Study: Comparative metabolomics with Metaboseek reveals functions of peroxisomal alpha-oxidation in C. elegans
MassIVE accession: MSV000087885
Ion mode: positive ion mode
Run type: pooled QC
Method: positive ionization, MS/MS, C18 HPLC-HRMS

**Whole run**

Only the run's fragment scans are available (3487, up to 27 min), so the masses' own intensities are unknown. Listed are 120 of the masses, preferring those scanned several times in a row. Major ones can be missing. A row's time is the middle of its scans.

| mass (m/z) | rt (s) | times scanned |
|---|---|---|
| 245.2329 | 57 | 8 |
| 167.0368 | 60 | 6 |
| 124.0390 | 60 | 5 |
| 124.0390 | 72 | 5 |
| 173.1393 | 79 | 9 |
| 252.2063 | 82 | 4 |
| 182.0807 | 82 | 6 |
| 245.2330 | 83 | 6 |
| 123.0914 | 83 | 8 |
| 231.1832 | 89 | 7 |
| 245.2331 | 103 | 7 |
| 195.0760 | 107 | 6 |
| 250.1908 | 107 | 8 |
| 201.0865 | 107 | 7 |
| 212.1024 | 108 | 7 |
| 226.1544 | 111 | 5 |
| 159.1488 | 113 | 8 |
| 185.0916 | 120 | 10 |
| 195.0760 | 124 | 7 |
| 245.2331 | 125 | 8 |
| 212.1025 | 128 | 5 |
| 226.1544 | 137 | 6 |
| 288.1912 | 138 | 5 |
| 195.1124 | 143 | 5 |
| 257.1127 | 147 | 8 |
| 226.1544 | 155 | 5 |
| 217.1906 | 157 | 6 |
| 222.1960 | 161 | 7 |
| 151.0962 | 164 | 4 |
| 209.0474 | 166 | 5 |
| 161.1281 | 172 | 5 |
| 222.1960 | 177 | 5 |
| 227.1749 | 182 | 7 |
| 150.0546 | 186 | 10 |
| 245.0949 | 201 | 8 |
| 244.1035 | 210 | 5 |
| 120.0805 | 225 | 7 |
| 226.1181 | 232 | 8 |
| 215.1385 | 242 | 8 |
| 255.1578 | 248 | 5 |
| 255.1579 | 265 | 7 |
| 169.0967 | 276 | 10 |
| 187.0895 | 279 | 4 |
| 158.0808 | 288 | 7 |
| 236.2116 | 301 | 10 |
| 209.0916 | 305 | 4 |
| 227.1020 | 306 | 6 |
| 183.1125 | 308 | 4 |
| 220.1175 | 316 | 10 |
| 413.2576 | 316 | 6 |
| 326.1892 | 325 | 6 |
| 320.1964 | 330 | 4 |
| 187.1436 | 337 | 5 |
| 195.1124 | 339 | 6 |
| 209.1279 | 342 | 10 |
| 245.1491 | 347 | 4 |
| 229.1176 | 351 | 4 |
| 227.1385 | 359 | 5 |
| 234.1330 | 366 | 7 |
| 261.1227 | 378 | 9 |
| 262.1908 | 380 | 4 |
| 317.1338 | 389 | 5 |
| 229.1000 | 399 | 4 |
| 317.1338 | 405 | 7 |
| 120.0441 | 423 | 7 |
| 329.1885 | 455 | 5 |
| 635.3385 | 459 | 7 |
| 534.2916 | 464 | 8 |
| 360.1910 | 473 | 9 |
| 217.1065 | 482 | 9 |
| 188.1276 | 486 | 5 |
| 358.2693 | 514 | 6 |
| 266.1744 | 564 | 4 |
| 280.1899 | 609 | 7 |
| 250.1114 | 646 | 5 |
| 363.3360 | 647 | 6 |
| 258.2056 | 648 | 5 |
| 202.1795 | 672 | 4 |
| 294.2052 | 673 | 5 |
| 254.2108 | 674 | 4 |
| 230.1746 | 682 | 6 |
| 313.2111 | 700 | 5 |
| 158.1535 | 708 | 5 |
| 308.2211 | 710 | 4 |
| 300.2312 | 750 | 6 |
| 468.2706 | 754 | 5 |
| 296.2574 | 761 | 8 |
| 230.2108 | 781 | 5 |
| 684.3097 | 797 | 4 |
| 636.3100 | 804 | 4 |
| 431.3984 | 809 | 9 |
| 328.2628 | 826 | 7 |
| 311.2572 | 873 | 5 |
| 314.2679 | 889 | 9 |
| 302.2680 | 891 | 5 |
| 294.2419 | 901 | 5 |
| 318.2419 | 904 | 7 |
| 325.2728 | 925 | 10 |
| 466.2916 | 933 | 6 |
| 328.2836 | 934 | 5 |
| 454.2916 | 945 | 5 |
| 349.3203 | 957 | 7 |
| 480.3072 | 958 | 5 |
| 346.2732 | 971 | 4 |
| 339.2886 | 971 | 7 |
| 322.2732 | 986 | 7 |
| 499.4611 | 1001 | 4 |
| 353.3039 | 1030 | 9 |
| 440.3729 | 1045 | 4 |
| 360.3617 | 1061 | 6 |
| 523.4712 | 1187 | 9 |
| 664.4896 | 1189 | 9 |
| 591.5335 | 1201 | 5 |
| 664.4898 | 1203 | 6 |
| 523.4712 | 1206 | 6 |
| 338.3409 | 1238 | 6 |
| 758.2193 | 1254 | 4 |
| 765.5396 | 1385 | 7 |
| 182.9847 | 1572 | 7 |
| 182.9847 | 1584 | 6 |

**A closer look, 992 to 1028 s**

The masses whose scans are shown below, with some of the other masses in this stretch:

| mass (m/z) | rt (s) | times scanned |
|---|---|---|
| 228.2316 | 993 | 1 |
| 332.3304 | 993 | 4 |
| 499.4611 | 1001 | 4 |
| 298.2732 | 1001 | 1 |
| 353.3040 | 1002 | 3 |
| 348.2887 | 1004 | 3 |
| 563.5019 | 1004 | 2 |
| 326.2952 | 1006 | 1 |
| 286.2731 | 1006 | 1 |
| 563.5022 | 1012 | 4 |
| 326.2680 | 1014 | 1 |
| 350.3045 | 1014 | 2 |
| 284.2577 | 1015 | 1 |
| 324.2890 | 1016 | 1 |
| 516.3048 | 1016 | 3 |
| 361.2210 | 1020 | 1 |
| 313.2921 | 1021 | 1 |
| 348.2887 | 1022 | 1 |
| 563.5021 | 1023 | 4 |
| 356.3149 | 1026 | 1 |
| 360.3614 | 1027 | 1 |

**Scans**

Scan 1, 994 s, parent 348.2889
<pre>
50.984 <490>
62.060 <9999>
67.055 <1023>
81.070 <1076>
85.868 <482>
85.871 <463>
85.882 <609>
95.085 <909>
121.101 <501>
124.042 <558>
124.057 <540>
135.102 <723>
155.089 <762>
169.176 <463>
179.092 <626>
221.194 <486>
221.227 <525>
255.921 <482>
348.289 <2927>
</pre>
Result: Level 3: NAE 20:4 | C22H37NO2 | [M+H]+.
Peak formulas, by exact mass: 62.060 C2H8NO+; 67.055 C5H7+; 81.070 C6H9+; 95.085 C7H11+; 121.101 C9H13+; 348.289 precursor

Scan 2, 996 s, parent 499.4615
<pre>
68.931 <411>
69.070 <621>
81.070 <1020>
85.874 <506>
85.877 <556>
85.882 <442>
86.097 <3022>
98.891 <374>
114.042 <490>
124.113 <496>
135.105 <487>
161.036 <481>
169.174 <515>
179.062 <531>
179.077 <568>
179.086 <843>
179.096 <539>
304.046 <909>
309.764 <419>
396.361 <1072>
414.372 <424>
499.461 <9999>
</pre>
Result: Ion formula probably C33H59N2O+. A better scan would help confirm this.
Peak formulas, by exact mass: 69.070 C5H9+; 81.070 C6H9+; 86.097 C5H12N+; 124.113 C8H14N+; 135.105 C9H13N+•; 179.086 C14H11+; 396.361 C28H46N+; 414.372 C28H48NO+ (C5H11N lost); 499.461 precursor

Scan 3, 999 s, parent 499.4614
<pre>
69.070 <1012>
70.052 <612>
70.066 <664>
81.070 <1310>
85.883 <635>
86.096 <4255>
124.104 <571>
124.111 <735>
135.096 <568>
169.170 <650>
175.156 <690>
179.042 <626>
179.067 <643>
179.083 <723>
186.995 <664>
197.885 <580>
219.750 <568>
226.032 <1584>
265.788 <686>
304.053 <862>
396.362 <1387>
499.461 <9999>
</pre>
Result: Ion formula probably C33H59N2O+.

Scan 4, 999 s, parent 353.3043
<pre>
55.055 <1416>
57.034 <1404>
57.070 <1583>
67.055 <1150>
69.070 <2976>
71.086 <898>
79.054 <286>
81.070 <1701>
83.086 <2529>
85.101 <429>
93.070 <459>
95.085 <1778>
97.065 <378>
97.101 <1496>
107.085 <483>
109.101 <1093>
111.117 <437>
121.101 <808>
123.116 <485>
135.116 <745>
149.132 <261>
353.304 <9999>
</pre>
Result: The ion is C22H41O3+.
Peak formulas, by exact mass: 55.055 C4H7+; 57.034 C3H5O+; 57.070 C4H9+; 67.055 C5H7+; 69.070 C5H9+; 71.086 C5H11+; 79.054 C6H7+; 81.070 C6H9+; 83.086 C6H11+; 85.101 C6H13+; 93.070 C7H9+; 95.085 C7H11+; 97.065 C6H9O+; 97.101 C7H13+; 107.085 C8H11+; 109.101 C8H13+; 111.117 C8H15+; 121.101 C9H13+; 123.116 C9H15+; 135.116 C10H15+; 149.132 C11H17+; 353.304 precursor

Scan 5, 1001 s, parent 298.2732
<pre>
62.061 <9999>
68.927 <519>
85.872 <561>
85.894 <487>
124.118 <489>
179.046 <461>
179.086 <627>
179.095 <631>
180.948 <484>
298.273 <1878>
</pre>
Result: Fragments are those of a N-acylethanolamine. Mass fits NAE 16:1, C18H35NO2, as [M+H]+.
Peak formulas, by exact mass: 62.061 C2H8NO+; 298.273 precursor

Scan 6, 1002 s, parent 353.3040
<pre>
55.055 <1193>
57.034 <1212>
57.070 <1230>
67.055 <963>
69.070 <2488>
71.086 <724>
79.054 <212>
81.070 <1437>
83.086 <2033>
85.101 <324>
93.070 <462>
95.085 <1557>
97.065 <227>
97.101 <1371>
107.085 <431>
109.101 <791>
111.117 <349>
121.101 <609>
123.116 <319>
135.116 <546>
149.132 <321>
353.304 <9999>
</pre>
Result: The ion is C22H41O3+. Class: Glycerolipids.
Peak formulas, by exact mass: 55.055 C4H7+; 57.034 C3H5O+; 57.070 C4H9+; 67.055 C5H7+; 69.070 C5H9+; 71.086 C5H11+; 79.054 C6H7+; 81.070 C6H9+; 83.086 C6H11+; 85.101 C6H13+; 93.070 C7H9+; 95.085 C7H11+; 97.065 C6H9O+; 97.101 C7H13+; 107.085 C8H11+; 109.101 C8H13+; 111.117 C8H15+; 121.101 C9H13+; 123.116 C9H15+; 135.116 C10H15+; 149.132 C11H17+; 353.304 precursor

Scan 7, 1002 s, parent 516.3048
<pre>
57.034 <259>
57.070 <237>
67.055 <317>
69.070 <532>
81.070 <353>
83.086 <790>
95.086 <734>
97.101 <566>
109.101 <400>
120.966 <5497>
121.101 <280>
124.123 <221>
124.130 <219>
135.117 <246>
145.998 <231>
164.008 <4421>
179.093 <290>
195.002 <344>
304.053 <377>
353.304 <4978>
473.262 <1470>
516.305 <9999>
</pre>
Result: The ion is C24H48NNaO7P+. Class: Glycerophospholipids.
Peak formulas, by exact mass: 57.034 C3H5O+; 57.070 C4H9+; 67.055 C5H7+; 69.070 C5H9+; 81.070 C6H9+; 83.086 C6H11+; 95.086 C7H11+; 97.101 C7H13+; 109.101 C8H13+; 121.101 C9H13+; 135.117 C10H15+; 145.998 C2H6NNaO3P+; 164.008 C2H8NNaO4P+; 195.002 C3H9NaO6P+; 353.304 C22H41O3+; 473.262 C22H43NaO7P+ (C2H5N lost); 516.305 precursor

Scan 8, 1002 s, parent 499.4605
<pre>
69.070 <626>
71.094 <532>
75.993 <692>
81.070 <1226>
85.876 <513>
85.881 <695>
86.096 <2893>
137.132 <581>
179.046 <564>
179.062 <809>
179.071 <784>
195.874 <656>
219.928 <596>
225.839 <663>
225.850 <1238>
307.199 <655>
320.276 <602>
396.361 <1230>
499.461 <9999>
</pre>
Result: Ion formula probably C33H59N2O+. A better scan would help confirm this.

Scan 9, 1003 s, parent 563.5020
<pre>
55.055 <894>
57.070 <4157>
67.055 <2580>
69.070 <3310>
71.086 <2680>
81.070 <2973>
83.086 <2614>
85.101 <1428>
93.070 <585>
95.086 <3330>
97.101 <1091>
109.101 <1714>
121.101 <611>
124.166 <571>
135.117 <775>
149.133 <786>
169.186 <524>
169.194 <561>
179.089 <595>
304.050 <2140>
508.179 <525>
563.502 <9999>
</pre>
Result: C36H67O4+; most likely C36H68O5 as [M+H-H2O]+. No structure assigned. Class: Glycerolipids.
Peak formulas, by exact mass: 55.055 C4H7+; 57.070 C4H9+; 67.055 C5H7+; 69.070 C5H9+; 71.086 C5H11+; 81.070 C6H9+; 83.086 C6H11+; 85.101 C6H13+; 93.070 C7H9+; 95.086 C7H11+; 97.101 C7H13+; 109.101 C8H13+; 121.101 C9H13+; 135.117 C10H15+; 149.133 C11H17+; 169.194 C12H25+; 563.502 precursor

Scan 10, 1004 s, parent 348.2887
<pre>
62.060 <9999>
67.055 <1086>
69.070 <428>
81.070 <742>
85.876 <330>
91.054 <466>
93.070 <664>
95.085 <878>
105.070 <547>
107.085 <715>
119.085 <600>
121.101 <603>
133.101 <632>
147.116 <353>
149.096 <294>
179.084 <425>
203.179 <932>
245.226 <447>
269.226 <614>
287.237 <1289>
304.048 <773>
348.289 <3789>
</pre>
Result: Fragments are those of a N-acylethanolamine. Mass fits NAE 20:4, C22H37NO2, as [M+H]+. Double-bond position and branching are not determined.
Peak formulas, by exact mass: 62.060 C2H8NO+; 67.055 C5H7+; 69.070 C5H9+; 81.070 C6H9+; 91.054 C7H7+; 93.070 C7H9+; 95.085 C7H11+; 105.070 C8H9+; 107.085 C8H11+; 119.085 C9H11+; 121.101 C9H13+; 133.101 C10H13+; 203.179 C15H23+; 245.226 C18H29+; 269.226 C20H29+; 287.237 C20H31O+ (C2H7NO lost); 348.289 precursor

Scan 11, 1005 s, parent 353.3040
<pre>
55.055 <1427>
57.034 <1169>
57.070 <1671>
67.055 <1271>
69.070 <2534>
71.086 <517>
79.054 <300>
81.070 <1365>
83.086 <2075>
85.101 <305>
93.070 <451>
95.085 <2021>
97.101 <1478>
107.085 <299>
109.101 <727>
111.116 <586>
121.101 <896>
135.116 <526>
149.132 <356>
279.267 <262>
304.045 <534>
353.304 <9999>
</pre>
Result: Probably MG 19:1, C22H42O4, as [M+H-H2O]+.
Peak formulas, by exact mass: 55.055 C4H7+; 57.034 C3H5O+; 57.070 C4H9+; 67.055 C5H7+; 69.070 C5H9+; 71.086 C5H11+; 79.054 C6H7+; 81.070 C6H9+; 83.086 C6H11+; 85.101 C6H13+; 93.070 C7H9+; 95.085 C7H11+; 97.101 C7H13+; 107.085 C8H11+; 109.101 C8H13+; 111.116 C8H15+; 121.101 C9H13+; 135.116 C10H15+; 149.132 C11H17+; 279.267 C19H35O+ (C3H6O2 lost); 353.304 precursor

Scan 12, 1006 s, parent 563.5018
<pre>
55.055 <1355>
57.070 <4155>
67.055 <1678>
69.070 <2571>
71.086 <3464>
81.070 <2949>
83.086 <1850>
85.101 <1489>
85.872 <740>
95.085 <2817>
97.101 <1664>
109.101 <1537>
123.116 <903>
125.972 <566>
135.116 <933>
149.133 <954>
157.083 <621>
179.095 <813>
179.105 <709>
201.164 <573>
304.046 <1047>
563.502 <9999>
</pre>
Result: C36H67O4+; most likely C36H68O5 as [M+H-H2O]+. No structure assigned.
Peak formulas, by exact mass: 55.055 C4H7+; 57.070 C4H9+; 67.055 C5H7+; 69.070 C5H9+; 71.086 C5H11+; 81.070 C6H9+; 83.086 C6H11+; 85.101 C6H13+; 95.085 C7H11+; 97.101 C7H13+; 109.101 C8H13+; 123.116 C9H15+; 135.116 C10H15+; 149.133 C11H17+; 201.164 C15H21+; 563.502 precursor

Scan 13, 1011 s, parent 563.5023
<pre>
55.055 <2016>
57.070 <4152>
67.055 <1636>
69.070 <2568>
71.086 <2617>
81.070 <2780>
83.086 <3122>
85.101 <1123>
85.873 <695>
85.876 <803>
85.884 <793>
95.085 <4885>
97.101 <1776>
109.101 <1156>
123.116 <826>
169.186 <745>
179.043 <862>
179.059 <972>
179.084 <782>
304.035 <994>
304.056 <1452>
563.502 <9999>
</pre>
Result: C36H67O4+; most likely C36H68O5 as [M+H-H2O]+. No structure assigned. Class: Glycerolipids.
Peak formulas, by exact mass: 55.055 C4H7+; 57.070 C4H9+; 67.055 C5H7+; 69.070 C5H9+; 71.086 C5H11+; 81.070 C6H9+; 83.086 C6H11+; 85.101 C6H13+; 95.085 C7H11+; 97.101 C7H13+; 109.101 C8H13+; 123.116 C9H15+; 563.502 precursor

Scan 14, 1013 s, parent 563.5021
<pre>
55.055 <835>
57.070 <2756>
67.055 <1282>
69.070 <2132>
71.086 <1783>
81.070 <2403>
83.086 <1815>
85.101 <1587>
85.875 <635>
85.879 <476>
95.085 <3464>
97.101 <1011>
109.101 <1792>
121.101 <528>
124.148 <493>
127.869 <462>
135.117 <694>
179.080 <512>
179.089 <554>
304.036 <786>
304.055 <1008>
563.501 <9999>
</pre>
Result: C36H67O4+; most likely C36H68O5 as [M+H-H2O]+. No structure assigned.
Peak formulas, by exact mass: 55.055 C4H7+; 57.070 C4H9+; 67.055 C5H7+; 69.070 C5H9+; 71.086 C5H11+; 81.070 C6H9+; 83.086 C6H11+; 85.101 C6H13+; 95.085 C7H11+; 97.101 C7H13+; 109.101 C8H13+; 121.101 C9H13+; 135.117 C10H15+; 563.501 precursor

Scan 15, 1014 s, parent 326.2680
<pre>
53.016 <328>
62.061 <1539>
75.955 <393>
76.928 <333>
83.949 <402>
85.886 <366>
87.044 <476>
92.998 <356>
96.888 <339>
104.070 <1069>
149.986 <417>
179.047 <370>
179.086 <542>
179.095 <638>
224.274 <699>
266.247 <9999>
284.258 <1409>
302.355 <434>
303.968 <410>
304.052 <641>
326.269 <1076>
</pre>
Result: The ion is C19H36NO3+.
Peak formulas, by exact mass: 62.061 C2H8NO+; 87.044 C4H7O2+; 104.070 C4H10NO2+; 266.247 C17H32NO+ (C2H4O2 lost); 284.258 C17H34NO2+ (C2H2O lost); 326.269 precursor

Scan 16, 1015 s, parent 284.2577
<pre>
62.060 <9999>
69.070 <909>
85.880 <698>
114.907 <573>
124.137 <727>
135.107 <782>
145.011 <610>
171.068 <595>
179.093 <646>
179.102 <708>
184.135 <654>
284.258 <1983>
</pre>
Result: Fragments are those of a N-acylethanolamine. Mass fits NAE 15:1, C17H33NO2, as [M+H]+.
Peak formulas, by exact mass: 62.060 C2H8NO+; 69.070 C5H9+; 284.258 precursor

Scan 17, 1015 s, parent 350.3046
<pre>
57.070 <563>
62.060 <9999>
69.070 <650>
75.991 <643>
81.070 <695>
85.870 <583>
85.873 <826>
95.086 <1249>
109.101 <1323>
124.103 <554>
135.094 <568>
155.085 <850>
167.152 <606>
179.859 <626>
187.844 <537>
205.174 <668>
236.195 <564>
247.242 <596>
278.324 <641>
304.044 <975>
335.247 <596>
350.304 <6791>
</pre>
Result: [M+H]+ of NAE 20:3, C22H39NO2 (rule-based lipid annotation). The chain is known only by its carbons and double bonds.
Peak formulas, by exact mass: 57.070 C4H9+; 62.060 C2H8NO+; 69.070 C5H9+; 81.070 C6H9+; 95.086 C7H11+; 109.101 C8H13+; 155.085 C12H11+; 247.242 C18H31+; 350.304 precursor

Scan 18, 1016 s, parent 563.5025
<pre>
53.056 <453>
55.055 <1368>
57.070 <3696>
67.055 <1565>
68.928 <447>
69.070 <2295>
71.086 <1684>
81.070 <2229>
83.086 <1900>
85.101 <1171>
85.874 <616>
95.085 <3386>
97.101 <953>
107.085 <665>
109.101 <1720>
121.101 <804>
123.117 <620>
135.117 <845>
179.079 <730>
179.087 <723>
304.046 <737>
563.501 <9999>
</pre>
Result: C36H67O4+; most likely C36H68O5 as [M+H-H2O]+. No structure assigned. Class: Glycerolipids.
Peak formulas, by exact mass: 55.055 C4H7+; 57.070 C4H9+; 67.055 C5H7+; 69.070 C5H9+; 71.086 C5H11+; 81.070 C6H9+; 83.086 C6H11+; 85.101 C6H13+; 95.085 C7H11+; 97.101 C7H13+; 107.085 C8H11+; 109.101 C8H13+; 121.101 C9H13+; 123.117 C9H15+; 135.117 C10H15+; 563.501 precursor

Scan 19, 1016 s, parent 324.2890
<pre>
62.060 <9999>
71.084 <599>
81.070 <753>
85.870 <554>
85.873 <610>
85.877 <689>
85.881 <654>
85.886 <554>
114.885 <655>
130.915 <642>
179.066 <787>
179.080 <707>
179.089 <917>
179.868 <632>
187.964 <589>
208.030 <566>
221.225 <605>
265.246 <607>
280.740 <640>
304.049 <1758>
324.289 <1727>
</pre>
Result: [M+H]+ of NAE 18:2, C20H37NO2 (rule-based lipid annotation). The chain is known only by its carbons and double bonds.
Peak formulas, by exact mass: 62.060 C2H8NO+; 81.070 C6H9+; 324.289 precursor

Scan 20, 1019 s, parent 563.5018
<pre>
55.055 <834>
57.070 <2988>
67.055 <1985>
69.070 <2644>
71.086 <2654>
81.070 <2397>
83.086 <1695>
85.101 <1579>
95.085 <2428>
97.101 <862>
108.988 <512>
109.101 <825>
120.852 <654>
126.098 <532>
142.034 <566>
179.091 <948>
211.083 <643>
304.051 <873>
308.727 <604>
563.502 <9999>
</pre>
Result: C36H67O4+; most likely C36H68O5 as [M+H-H2O]+. No structure assigned. Class: Glycerolipids.
Peak formulas, by exact mass: 55.055 C4H7+; 57.070 C4H9+; 67.055 C5H7+; 69.070 C5H9+; 71.086 C5H11+; 81.070 C6H9+; 83.086 C6H11+; 85.101 C6H13+; 95.085 C7H11+; 97.101 C7H13+; 109.101 C8H13+; 563.502 precursor

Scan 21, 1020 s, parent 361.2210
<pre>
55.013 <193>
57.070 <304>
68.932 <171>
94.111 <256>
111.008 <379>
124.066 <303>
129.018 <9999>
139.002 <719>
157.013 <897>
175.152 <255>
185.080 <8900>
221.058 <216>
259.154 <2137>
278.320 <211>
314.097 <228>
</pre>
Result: [M+H]+, C18H32O7, CCCCOC(=O)CC(O)(CC(=O)OCCCC)C(=O)OCCCC, Tributyl citrate [level 2].
Peak formulas, by exact mass: 111.008 C5H3O3+; 129.018 C5H5O4+; 157.013 C6H5O5+; 185.080 C9H13O4+; 259.154 C13H23O5+

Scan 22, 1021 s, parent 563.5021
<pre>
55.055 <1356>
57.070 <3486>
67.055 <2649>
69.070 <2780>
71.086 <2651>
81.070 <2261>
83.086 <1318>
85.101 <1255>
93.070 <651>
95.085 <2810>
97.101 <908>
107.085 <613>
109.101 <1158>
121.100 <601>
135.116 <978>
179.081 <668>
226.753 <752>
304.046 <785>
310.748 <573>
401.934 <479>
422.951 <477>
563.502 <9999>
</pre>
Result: C36H67O4+; most likely C36H68O5 as [M+H-H2O]+. No structure assigned.
Peak formulas, by exact mass: 55.055 C4H7+; 57.070 C4H9+; 67.055 C5H7+; 69.070 C5H9+; 71.086 C5H11+; 81.070 C6H9+; 83.086 C6H11+; 85.101 C6H13+; 93.070 C7H9+; 95.085 C7H11+; 97.101 C7H13+; 107.085 C8H11+; 109.101 C8H13+; 121.100 C9H13+; 135.116 C10H15+; 563.502 precursor

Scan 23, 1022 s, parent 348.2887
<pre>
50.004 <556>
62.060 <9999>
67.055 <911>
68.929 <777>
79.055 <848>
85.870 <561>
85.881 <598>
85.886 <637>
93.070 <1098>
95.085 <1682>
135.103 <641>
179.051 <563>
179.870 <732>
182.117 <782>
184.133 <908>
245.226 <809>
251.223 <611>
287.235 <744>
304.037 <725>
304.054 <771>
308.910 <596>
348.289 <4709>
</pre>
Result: Fragments are those of a N-acylethanolamine. Mass fits NAE 20:4, C22H37NO2, as [M+H]+.
Peak formulas, by exact mass: 62.060 C2H8NO+; 67.055 C5H7+; 79.055 C6H7+; 93.070 C7H9+; 95.085 C7H11+; 182.117 C10H16NO2+; 184.133 C10H18NO2+; 245.226 C18H29+; 348.289 precursor

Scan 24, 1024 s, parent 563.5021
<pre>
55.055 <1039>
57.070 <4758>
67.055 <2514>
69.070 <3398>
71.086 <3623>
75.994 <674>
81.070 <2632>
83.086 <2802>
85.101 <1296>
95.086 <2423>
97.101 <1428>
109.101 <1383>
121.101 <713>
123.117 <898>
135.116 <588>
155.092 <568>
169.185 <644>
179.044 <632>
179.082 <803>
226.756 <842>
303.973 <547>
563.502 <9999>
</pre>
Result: C36H67O4+; most likely C36H68O5 as [M+H-H2O]+. No structure assigned. Class: Glycerolipids.
Peak formulas, by exact mass: 55.055 C4H7+; 57.070 C4H9+; 67.055 C5H7+; 69.070 C5H9+; 71.086 C5H11+; 81.070 C6H9+; 83.086 C6H11+; 85.101 C6H13+; 95.086 C7H11+; 97.101 C7H13+; 109.101 C8H13+; 121.101 C9H13+; 123.117 C9H15+; 135.116 C10H15+; 563.502 precursor

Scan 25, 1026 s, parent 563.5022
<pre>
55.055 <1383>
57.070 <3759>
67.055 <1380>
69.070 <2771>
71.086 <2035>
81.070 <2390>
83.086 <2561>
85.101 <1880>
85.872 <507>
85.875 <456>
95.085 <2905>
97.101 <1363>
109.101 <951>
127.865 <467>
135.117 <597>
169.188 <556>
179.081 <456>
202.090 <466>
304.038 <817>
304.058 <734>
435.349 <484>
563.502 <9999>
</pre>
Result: C36H67O4+; most likely C36H68O5 as [M+H-H2O]+. No structure assigned. Class: Glycerolipids.
Peak formulas, by exact mass: 55.055 C4H7+; 57.070 C4H9+; 67.055 C5H7+; 69.070 C5H9+; 71.086 C5H11+; 81.070 C6H9+; 83.086 C6H11+; 85.101 C6H13+; 95.085 C7H11+; 97.101 C7H13+; 109.101 C8H13+; 135.117 C10H15+; 563.502 precursor

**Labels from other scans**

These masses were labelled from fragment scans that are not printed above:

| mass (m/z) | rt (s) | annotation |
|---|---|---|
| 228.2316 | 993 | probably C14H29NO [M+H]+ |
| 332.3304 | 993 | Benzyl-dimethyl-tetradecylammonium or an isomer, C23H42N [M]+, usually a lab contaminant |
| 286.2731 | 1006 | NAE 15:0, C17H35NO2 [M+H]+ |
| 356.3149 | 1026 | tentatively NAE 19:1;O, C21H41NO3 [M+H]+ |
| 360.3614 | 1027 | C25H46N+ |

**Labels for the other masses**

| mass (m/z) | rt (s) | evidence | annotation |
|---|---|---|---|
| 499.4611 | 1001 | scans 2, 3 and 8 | tentatively C33H59N2O+ |
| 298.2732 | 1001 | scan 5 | NAE 16:1, C18H35NO2 [M+H]+ |
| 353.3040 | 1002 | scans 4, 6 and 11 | likely MG 19:1, C22H42O4 [M+H-H2O]+ |
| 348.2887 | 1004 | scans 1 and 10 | NAE 20:4, C22H37NO2 [M+H]+ |
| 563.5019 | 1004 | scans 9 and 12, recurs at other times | probably C36H68O5 [M+H-H2O]+ (perhaps background, or a peak's tail) |
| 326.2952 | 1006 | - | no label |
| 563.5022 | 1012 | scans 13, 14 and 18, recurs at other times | probably C36H68O5 [M+H-H2O]+ (perhaps background, or a peak's tail) |
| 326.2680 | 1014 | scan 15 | C19H36NO3+ |
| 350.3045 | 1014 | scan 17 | NAE 20:3, C22H39NO2 [M+H]+ |
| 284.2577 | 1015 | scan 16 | NAE 15:1, C17H33NO2 [M+H]+ |
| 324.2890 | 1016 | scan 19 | NAE 18:2, C20H37NO2 [M+H]+ |
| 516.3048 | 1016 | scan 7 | C24H48NNaO7P+ |
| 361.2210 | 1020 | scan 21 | putatively Tributyl citrate, C18H32O7 [M+H]+, usually a lab contaminant |
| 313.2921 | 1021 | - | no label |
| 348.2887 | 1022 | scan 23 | NAE 20:4, C22H37NO2 [M+H]+ |
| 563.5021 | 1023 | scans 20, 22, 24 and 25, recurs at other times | probably C36H68O5 [M+H-H2O]+ (perhaps background, or a peak's tail) |